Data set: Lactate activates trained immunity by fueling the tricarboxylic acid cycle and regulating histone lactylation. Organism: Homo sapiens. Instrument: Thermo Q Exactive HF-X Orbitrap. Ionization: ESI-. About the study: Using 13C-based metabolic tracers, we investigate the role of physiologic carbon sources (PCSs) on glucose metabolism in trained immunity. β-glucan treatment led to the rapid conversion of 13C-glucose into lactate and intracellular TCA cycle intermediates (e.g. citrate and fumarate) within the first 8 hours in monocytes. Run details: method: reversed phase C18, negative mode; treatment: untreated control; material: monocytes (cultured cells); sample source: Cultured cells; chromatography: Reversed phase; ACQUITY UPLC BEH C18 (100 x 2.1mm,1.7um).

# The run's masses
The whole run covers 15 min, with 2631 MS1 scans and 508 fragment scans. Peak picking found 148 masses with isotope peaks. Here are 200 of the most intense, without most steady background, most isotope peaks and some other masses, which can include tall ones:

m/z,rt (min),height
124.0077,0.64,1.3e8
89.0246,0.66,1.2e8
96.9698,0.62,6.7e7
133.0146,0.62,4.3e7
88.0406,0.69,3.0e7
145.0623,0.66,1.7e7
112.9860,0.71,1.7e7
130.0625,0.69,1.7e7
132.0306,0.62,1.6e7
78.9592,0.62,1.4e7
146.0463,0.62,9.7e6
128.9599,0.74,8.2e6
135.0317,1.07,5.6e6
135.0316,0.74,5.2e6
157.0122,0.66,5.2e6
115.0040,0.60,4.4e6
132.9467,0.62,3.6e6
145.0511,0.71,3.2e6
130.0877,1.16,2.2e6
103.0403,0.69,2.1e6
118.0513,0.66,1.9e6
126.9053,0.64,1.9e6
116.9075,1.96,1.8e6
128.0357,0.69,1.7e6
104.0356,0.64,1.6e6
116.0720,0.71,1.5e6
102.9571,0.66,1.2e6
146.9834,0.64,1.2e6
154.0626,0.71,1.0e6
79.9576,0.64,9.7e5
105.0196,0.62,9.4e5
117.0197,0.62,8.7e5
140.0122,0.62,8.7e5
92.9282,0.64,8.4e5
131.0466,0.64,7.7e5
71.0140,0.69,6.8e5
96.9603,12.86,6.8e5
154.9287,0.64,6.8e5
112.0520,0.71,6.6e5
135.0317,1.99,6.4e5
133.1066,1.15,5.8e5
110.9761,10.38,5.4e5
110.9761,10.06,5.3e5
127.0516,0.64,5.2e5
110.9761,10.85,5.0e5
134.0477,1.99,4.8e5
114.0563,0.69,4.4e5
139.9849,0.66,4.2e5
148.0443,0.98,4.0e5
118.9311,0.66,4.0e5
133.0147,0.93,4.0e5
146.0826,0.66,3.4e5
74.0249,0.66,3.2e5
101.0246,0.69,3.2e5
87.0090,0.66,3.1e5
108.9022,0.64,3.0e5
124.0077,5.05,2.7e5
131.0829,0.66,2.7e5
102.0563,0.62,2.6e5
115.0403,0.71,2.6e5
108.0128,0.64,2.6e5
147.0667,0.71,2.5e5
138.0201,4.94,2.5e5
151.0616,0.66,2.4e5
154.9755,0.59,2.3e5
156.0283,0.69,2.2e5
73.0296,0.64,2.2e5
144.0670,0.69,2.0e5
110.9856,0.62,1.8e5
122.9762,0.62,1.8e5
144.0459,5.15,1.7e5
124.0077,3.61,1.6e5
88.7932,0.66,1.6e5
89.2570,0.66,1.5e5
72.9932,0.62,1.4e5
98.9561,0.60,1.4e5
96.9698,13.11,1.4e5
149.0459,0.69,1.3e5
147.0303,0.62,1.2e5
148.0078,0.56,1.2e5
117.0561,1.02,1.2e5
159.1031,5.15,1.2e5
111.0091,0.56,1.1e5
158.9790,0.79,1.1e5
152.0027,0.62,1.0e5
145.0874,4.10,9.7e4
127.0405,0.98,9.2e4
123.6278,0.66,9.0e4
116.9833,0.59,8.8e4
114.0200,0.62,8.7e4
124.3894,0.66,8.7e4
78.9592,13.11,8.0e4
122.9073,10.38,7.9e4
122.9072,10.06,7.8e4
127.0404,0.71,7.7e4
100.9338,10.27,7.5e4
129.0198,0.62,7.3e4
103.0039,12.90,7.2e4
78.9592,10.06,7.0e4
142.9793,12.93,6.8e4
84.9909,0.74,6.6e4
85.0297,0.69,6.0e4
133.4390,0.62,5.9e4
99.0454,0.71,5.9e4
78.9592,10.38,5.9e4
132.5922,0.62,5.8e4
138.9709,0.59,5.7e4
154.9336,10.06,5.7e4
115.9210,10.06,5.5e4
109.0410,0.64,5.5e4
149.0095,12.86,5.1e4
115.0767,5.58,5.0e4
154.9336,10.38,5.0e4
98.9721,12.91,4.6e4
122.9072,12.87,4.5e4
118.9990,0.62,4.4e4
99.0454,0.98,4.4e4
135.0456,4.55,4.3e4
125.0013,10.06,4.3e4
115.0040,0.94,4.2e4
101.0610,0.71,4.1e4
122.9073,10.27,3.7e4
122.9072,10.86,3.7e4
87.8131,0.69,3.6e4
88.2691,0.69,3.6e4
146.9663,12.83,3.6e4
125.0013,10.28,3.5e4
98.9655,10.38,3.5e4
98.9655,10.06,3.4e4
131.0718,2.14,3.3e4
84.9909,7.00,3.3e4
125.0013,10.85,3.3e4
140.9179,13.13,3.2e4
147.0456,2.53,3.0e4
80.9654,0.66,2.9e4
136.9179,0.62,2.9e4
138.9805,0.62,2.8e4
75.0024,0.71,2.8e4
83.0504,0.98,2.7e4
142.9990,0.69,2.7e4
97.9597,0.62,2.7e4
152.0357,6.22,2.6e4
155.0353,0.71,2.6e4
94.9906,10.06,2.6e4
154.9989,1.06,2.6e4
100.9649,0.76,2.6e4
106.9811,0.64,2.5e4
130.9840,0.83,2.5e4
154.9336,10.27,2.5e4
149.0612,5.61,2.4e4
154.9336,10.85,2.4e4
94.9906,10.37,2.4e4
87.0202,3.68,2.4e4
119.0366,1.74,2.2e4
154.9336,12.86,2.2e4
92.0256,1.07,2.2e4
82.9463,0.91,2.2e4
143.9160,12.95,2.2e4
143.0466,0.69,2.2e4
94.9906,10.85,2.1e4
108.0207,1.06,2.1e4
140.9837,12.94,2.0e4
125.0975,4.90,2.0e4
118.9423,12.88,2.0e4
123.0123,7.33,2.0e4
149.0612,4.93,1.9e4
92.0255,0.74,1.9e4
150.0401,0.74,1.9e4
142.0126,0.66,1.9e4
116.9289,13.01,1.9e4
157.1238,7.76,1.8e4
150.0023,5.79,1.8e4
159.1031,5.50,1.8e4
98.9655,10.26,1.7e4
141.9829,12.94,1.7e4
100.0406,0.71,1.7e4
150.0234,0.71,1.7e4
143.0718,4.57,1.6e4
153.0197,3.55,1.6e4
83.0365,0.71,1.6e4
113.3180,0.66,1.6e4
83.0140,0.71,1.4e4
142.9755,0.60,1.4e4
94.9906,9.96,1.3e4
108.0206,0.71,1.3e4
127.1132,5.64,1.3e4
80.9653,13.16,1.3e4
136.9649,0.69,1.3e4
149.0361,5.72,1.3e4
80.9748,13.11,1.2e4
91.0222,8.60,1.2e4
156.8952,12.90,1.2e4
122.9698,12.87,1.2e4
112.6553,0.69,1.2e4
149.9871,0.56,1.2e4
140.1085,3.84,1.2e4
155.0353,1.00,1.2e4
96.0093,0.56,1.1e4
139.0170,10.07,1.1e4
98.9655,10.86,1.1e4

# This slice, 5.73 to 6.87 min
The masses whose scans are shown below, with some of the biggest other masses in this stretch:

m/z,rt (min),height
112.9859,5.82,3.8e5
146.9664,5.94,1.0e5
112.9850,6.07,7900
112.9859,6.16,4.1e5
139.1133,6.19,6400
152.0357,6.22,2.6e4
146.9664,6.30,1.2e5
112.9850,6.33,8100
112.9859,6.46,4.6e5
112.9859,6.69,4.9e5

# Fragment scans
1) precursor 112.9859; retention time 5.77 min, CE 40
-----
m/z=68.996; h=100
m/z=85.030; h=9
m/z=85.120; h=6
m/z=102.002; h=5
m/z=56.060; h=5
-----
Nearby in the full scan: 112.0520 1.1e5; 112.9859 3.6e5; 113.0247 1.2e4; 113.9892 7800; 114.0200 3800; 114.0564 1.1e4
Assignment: Likely formula C2HF3O2 ([M-H]-, ion C2F3O2-).
Possible structures for C2HF3O2 [M-H]- (probability):
  Trifluoroacetic acid, O=C(O)C(F)(F)F 0.30
  2,2-difluoro-2-hydroxyacetyl fluoride, O=C(F)C(O)(F)F 0.04
  other 0.66

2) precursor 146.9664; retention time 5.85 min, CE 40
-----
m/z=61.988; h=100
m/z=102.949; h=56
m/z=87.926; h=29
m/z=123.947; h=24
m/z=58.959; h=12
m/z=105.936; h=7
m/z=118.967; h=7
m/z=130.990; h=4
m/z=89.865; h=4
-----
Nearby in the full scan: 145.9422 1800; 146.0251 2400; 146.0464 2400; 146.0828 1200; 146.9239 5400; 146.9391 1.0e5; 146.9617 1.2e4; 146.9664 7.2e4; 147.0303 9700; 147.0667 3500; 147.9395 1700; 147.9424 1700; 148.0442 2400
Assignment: Reads as inorganic or metal-containing ion. The spectrum may be mixed.

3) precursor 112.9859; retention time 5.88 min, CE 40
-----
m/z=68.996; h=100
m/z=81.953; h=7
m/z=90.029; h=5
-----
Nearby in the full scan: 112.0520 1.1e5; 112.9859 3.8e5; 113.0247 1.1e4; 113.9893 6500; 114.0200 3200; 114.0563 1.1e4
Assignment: Likely formula C2HF3O2 ([M-H]-, ion C2F3O2-). Likely class: Carboxylic acids and derivatives.
Possible structures for C2HF3O2 [M-H]- (probability):
  Trifluoroacetic acid, O=C(O)C(F)(F)F 0.30
  2,2-difluoro-2-hydroxyacetyl fluoride, O=C(F)C(O)(F)F 0.05
  other 0.65

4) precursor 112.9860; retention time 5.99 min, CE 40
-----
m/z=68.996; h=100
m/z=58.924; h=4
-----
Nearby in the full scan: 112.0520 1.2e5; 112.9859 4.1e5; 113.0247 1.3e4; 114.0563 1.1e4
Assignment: Likely formula C2HF3O2 ([M-H]-, ion C2F3O2-). Likely class: Carboxylic acids and derivatives.
Possible structures for C2HF3O2 [M-H]- (probability):
  Trifluoroacetic acid, O=C(O)C(F)(F)F 0.30
  2,2-difluoro-2-hydroxyacetyl fluoride, O=C(F)C(O)(F)F 0.05
  other 0.65

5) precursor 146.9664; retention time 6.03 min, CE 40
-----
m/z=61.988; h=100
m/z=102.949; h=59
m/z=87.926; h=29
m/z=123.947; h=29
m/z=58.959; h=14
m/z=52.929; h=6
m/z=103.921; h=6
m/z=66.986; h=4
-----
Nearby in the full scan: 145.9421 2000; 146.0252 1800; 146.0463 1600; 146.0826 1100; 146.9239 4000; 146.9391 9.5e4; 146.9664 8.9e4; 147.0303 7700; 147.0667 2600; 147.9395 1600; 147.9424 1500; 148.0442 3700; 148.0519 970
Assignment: Reads as inorganic or metal-containing ion. The spectrum may be mixed.

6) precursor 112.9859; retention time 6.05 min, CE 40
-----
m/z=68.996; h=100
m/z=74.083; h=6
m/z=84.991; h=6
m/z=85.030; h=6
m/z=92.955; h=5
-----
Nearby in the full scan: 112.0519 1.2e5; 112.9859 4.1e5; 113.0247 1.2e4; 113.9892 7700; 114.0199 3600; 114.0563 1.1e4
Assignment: Tentatively Trifluoroacetic acid, O=C(O)C(F)(F)F or a related isomer (C2HF3O2, [M-H]-). Likely class: Carboxylic acids and derivatives.
Possible structures for C2HF3O2 [M-H]- (probability):
  Trifluoroacetic acid, O=C(O)C(F)(F)F 0.48
  other 0.52

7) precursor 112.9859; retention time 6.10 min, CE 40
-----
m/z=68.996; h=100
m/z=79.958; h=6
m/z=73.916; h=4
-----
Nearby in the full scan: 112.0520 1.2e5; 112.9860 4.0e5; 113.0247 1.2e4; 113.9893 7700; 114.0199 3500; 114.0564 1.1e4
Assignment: Tentatively Trifluoroacetic acid, O=C(O)C(F)(F)F or a related isomer (C2HF3O2, [M-H]-).
Possible structures for C2HF3O2 [M-H]- (probability):
  Trifluoroacetic acid, O=C(O)C(F)(F)F 0.48
  other 0.52

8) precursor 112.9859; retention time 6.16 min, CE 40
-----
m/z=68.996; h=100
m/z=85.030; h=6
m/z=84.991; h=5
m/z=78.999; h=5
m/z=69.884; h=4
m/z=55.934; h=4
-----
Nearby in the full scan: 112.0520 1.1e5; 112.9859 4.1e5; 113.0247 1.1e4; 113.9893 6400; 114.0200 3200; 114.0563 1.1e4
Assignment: Tentatively Trifluoroacetic acid, O=C(O)C(F)(F)F or a related isomer (C2HF3O2, [M-H]-).
Possible structures for C2HF3O2 [M-H]- (probability):
  Trifluoroacetic acid, O=C(O)C(F)(F)F 0.48
  other 0.52

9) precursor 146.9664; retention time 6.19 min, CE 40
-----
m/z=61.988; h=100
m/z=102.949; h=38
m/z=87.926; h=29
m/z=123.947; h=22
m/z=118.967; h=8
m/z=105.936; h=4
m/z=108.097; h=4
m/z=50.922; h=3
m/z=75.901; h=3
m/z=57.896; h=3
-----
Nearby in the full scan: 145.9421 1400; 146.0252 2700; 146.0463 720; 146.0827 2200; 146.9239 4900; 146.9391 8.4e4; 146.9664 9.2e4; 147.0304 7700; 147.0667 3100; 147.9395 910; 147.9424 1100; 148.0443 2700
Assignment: Reads as inorganic or metal-containing ion. The spectrum may be mixed.

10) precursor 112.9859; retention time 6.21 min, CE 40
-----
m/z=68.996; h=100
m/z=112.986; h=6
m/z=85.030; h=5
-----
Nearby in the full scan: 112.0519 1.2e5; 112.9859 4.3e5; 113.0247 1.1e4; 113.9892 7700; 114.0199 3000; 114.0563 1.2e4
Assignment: Tentatively Trifluoroacetic acid, O=C(O)C(F)(F)F or a related isomer (C2HF3O2, [M-H]-). Likely class: Carboxylic acids and derivatives.
Possible structures for C2HF3O2 [M-H]- (probability):
  Trifluoroacetic acid, O=C(O)C(F)(F)F 0.49
  other 0.51

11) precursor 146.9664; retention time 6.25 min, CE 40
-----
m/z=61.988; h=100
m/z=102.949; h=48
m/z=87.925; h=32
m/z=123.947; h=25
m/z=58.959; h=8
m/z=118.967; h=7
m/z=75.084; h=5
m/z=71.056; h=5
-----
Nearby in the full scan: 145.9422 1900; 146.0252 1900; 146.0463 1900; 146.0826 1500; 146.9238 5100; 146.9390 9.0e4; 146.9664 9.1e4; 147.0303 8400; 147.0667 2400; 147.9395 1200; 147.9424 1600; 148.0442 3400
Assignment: Reads as inorganic or metal-containing ion. The spectrum may be mixed.

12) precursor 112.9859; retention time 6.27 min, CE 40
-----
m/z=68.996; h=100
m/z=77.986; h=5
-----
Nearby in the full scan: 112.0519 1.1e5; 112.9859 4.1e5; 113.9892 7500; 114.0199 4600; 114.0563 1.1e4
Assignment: Likely formula C2HF3O2 ([M-H]-, ion C2F3O2-). Likely class: Carboxylic acids and derivatives.
Possible structures for C2HF3O2 [M-H]- (probability):
  Trifluoroacetic acid, O=C(O)C(F)(F)F 0.30
  2,2-difluoro-2-hydroxyacetyl fluoride, O=C(F)C(O)(F)F 0.05
  other 0.65

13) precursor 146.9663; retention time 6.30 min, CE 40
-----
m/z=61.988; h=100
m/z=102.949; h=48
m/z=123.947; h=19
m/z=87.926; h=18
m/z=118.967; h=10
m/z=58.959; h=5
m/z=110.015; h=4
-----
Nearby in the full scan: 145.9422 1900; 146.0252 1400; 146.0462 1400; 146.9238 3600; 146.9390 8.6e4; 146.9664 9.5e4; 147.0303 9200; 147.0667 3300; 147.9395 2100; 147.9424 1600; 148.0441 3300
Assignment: Reads as inorganic or metal-containing ion. The spectrum may be mixed.

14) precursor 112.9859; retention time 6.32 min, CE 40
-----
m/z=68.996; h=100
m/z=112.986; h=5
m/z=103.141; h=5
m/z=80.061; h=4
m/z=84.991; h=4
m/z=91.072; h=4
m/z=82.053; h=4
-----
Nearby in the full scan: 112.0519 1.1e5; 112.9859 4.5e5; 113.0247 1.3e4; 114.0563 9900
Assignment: Likely Trifluoroacetic acid, O=C(O)C(F)(F)F (C2HF3O2, [M-H]-). Likely class: Carboxylic acids and derivatives.
Possible structures for C2HF3O2 [M-H]- (probability):
  Trifluoroacetic acid, O=C(O)C(F)(F)F 0.80
  other 0.20

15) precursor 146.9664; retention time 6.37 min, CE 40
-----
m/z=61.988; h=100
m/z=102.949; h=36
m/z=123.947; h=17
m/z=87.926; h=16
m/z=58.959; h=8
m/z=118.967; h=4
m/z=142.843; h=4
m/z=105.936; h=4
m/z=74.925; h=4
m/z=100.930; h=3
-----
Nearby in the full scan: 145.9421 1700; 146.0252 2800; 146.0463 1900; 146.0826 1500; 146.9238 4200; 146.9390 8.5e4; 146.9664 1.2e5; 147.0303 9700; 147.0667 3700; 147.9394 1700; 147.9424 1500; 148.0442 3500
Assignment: Reads as inorganic or metal-containing ion.

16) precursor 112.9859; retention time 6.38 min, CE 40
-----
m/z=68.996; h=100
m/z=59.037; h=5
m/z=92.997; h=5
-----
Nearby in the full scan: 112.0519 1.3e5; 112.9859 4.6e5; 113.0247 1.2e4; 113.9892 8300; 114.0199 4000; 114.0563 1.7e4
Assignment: Likely Trifluoroacetic acid, O=C(O)C(F)(F)F (C2HF3O2, [M-H]-).
Possible structures for C2HF3O2 [M-H]- (probability):
  Trifluoroacetic acid, O=C(O)C(F)(F)F 0.71
  2,2-difluoro-2-hydroxyacetyl fluoride, O=C(F)C(O)(F)F 0.06
  3,3,4-trifluorodioxetane, FC1OOC1(F)F 0.04
  other 0.19

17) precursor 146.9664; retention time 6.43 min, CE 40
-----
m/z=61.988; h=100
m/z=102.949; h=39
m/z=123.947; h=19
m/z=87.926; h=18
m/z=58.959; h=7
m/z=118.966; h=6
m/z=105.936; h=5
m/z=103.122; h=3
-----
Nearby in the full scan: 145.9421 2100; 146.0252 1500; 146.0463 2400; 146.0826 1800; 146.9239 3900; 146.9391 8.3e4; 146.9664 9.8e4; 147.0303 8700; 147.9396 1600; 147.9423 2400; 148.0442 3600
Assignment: Reads as inorganic or metal-containing ion. The spectrum may be mixed.

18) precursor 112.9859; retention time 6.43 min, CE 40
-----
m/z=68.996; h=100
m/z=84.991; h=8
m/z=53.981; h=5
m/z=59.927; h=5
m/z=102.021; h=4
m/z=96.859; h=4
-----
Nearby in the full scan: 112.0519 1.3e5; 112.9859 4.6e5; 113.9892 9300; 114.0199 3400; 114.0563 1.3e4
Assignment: Likely formula C2HF3O2 ([M-H]-, ion C2F3O2-). Likely class: Carboxylic acids and derivatives.
Possible structures for C2HF3O2 [M-H]- (probability):
  Trifluoroacetic acid, O=C(O)C(F)(F)F 0.50
  2,2-difluoro-2-hydroxyacetyl fluoride, O=C(F)C(O)(F)F 0.16
  fluoro 2,2-difluoroacetate, O=C(OF)C(F)F 0.03
  other 0.31

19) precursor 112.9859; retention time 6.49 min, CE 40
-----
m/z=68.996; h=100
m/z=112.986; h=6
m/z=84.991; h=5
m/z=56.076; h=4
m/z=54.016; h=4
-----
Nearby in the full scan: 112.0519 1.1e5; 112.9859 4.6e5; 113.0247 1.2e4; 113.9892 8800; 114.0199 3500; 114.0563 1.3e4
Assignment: Likely formula C2HF3O2 ([M-H]-, ion C2F3O2-). Likely class: Carboxylic acids and derivatives. This scan alone may not settle the call.
Possible structures for C2HF3O2 [M-H]- (probability):
  Trifluoroacetic acid, O=C(O)C(F)(F)F 0.47
  2,2-difluoro-2-hydroxyacetyl fluoride, O=C(F)C(O)(F)F 0.10
  3,3,4-trifluorodioxetane, FC1OOC1(F)F 0.04
  other 0.39

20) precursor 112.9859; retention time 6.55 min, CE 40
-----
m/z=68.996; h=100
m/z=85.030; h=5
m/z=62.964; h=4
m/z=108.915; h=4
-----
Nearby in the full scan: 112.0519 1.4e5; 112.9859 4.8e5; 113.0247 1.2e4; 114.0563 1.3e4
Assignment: Tentatively Trifluoroacetic acid, O=C(O)C(F)(F)F or a related isomer (C2HF3O2, [M-H]-). Likely class: Carboxylic acids and derivatives.
Possible structures for C2HF3O2 [M-H]- (probability):
  Trifluoroacetic acid, O=C(O)C(F)(F)F 0.49
  other 0.51

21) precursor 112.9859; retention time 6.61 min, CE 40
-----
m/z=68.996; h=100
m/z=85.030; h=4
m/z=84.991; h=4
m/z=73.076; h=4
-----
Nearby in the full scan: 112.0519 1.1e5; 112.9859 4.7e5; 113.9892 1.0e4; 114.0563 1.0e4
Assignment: Assigned product ions: 84.991 CF3O-, 68.996 CF3-. Tentatively Trifluoroacetic acid, O=C(O)C(F)(F)F or a related isomer (C2HF3O2, [M-H]-).
Possible structures for C2HF3O2 [M-H]- (probability):
  Trifluoroacetic acid, O=C(O)C(F)(F)F 0.48
  other 0.52

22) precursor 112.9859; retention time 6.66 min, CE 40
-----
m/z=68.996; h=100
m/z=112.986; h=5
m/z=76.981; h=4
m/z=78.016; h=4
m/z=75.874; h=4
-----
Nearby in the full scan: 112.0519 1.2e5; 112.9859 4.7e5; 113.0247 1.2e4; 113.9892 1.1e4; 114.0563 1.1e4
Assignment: [M-H]- of C2HF3O2; best candidate, uncertain: Trifluoroacetic acid, O=C(O)C(F)(F)F. Likely class: Carboxylic acids and derivatives.
Possible structures for C2HF3O2 [M-H]- (probability):
  Trifluoroacetic acid, O=C(O)C(F)(F)F 0.60
  2,2-difluoro-2-hydroxyacetyl fluoride, O=C(F)C(O)(F)F 0.08
  3,3,4-trifluorodioxetane, FC1OOC1(F)F 0.04
  other 0.28

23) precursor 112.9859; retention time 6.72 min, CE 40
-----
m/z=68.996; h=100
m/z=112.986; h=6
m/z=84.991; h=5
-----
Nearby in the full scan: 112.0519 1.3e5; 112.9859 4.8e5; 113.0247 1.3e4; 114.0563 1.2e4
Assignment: Tentatively Trifluoroacetic acid, O=C(O)C(F)(F)F or a related isomer (C2HF3O2, [M-H]-). Likely class: Carboxylic acids and derivatives.
Possible structures for C2HF3O2 [M-H]- (probability):
  Trifluoroacetic acid, O=C(O)C(F)(F)F 0.48
  other 0.52

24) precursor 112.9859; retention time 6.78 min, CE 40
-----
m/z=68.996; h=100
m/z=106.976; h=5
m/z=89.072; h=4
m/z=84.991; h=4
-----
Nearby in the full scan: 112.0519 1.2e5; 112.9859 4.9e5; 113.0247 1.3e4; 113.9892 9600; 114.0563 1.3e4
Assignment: Likely formula C2HF3O2 ([M-H]-, ion C2F3O2-). Likely class: Carboxylic acids and derivatives. This scan alone may not settle the call.
Possible structures for C2HF3O2 [M-H]- (probability):
  Trifluoroacetic acid, O=C(O)C(F)(F)F 0.48
  2,2-difluoro-2-hydroxyacetyl fluoride, O=C(F)C(O)(F)F 0.09
  3,3,4-trifluorodioxetane, FC1OOC1(F)F 0.04
  other 0.39

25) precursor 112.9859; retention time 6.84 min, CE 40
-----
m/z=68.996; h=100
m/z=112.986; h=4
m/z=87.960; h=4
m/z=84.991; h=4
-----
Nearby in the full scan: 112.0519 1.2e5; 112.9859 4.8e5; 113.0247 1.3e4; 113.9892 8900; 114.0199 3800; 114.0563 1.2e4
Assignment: Likely formula C2HF3O2 ([M-H]-, ion C2F3O2-). Likely class: Carboxylic acids and derivatives. This scan alone may not settle the call.
Possible structures for C2HF3O2 [M-H]- (probability):
  Trifluoroacetic acid, O=C(O)C(F)(F)F 0.48
  2,2-difluoro-2-hydroxyacetyl fluoride, O=C(F)C(O)(F)F 0.09
  3,3,4-trifluorodioxetane, FC1OOC1(F)F 0.04
  other 0.39

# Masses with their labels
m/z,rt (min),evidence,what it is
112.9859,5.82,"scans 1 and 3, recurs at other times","probably C2HF3O2 [M-H]- (perhaps background, or a peak's tail)"
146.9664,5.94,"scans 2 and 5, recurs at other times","probably an inorganic or metal-containing ion (perhaps background, or a peak's tail)"
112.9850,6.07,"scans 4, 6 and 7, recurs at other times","tentatively Trifluoroacetic acid or an isomer, C2HF3O2 [M-H]-, usually a lab contaminant (perhaps background, or a peak's tail)"
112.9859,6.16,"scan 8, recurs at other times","tentatively Trifluoroacetic acid or an isomer, C2HF3O2 [M-H]-, usually a lab contaminant (perhaps background, or a peak's tail)"
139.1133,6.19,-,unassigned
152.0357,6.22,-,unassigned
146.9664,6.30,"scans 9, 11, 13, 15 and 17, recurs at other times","probably an inorganic or metal-containing ion (perhaps background, or a peak's tail)"
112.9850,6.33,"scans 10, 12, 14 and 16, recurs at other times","likely Trifluoroacetic acid, C2HF3O2 [M-H]-, usually a lab contaminant (perhaps background, or a peak's tail)"
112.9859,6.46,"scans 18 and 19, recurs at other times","probably C2HF3O2 [M-H]- (perhaps background, or a peak's tail)"
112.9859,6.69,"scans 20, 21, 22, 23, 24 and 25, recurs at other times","tentatively Trifluoroacetic acid or an isomer, C2HF3O2 [M-H]-, usually a lab contaminant (perhaps background, or a peak's tail)"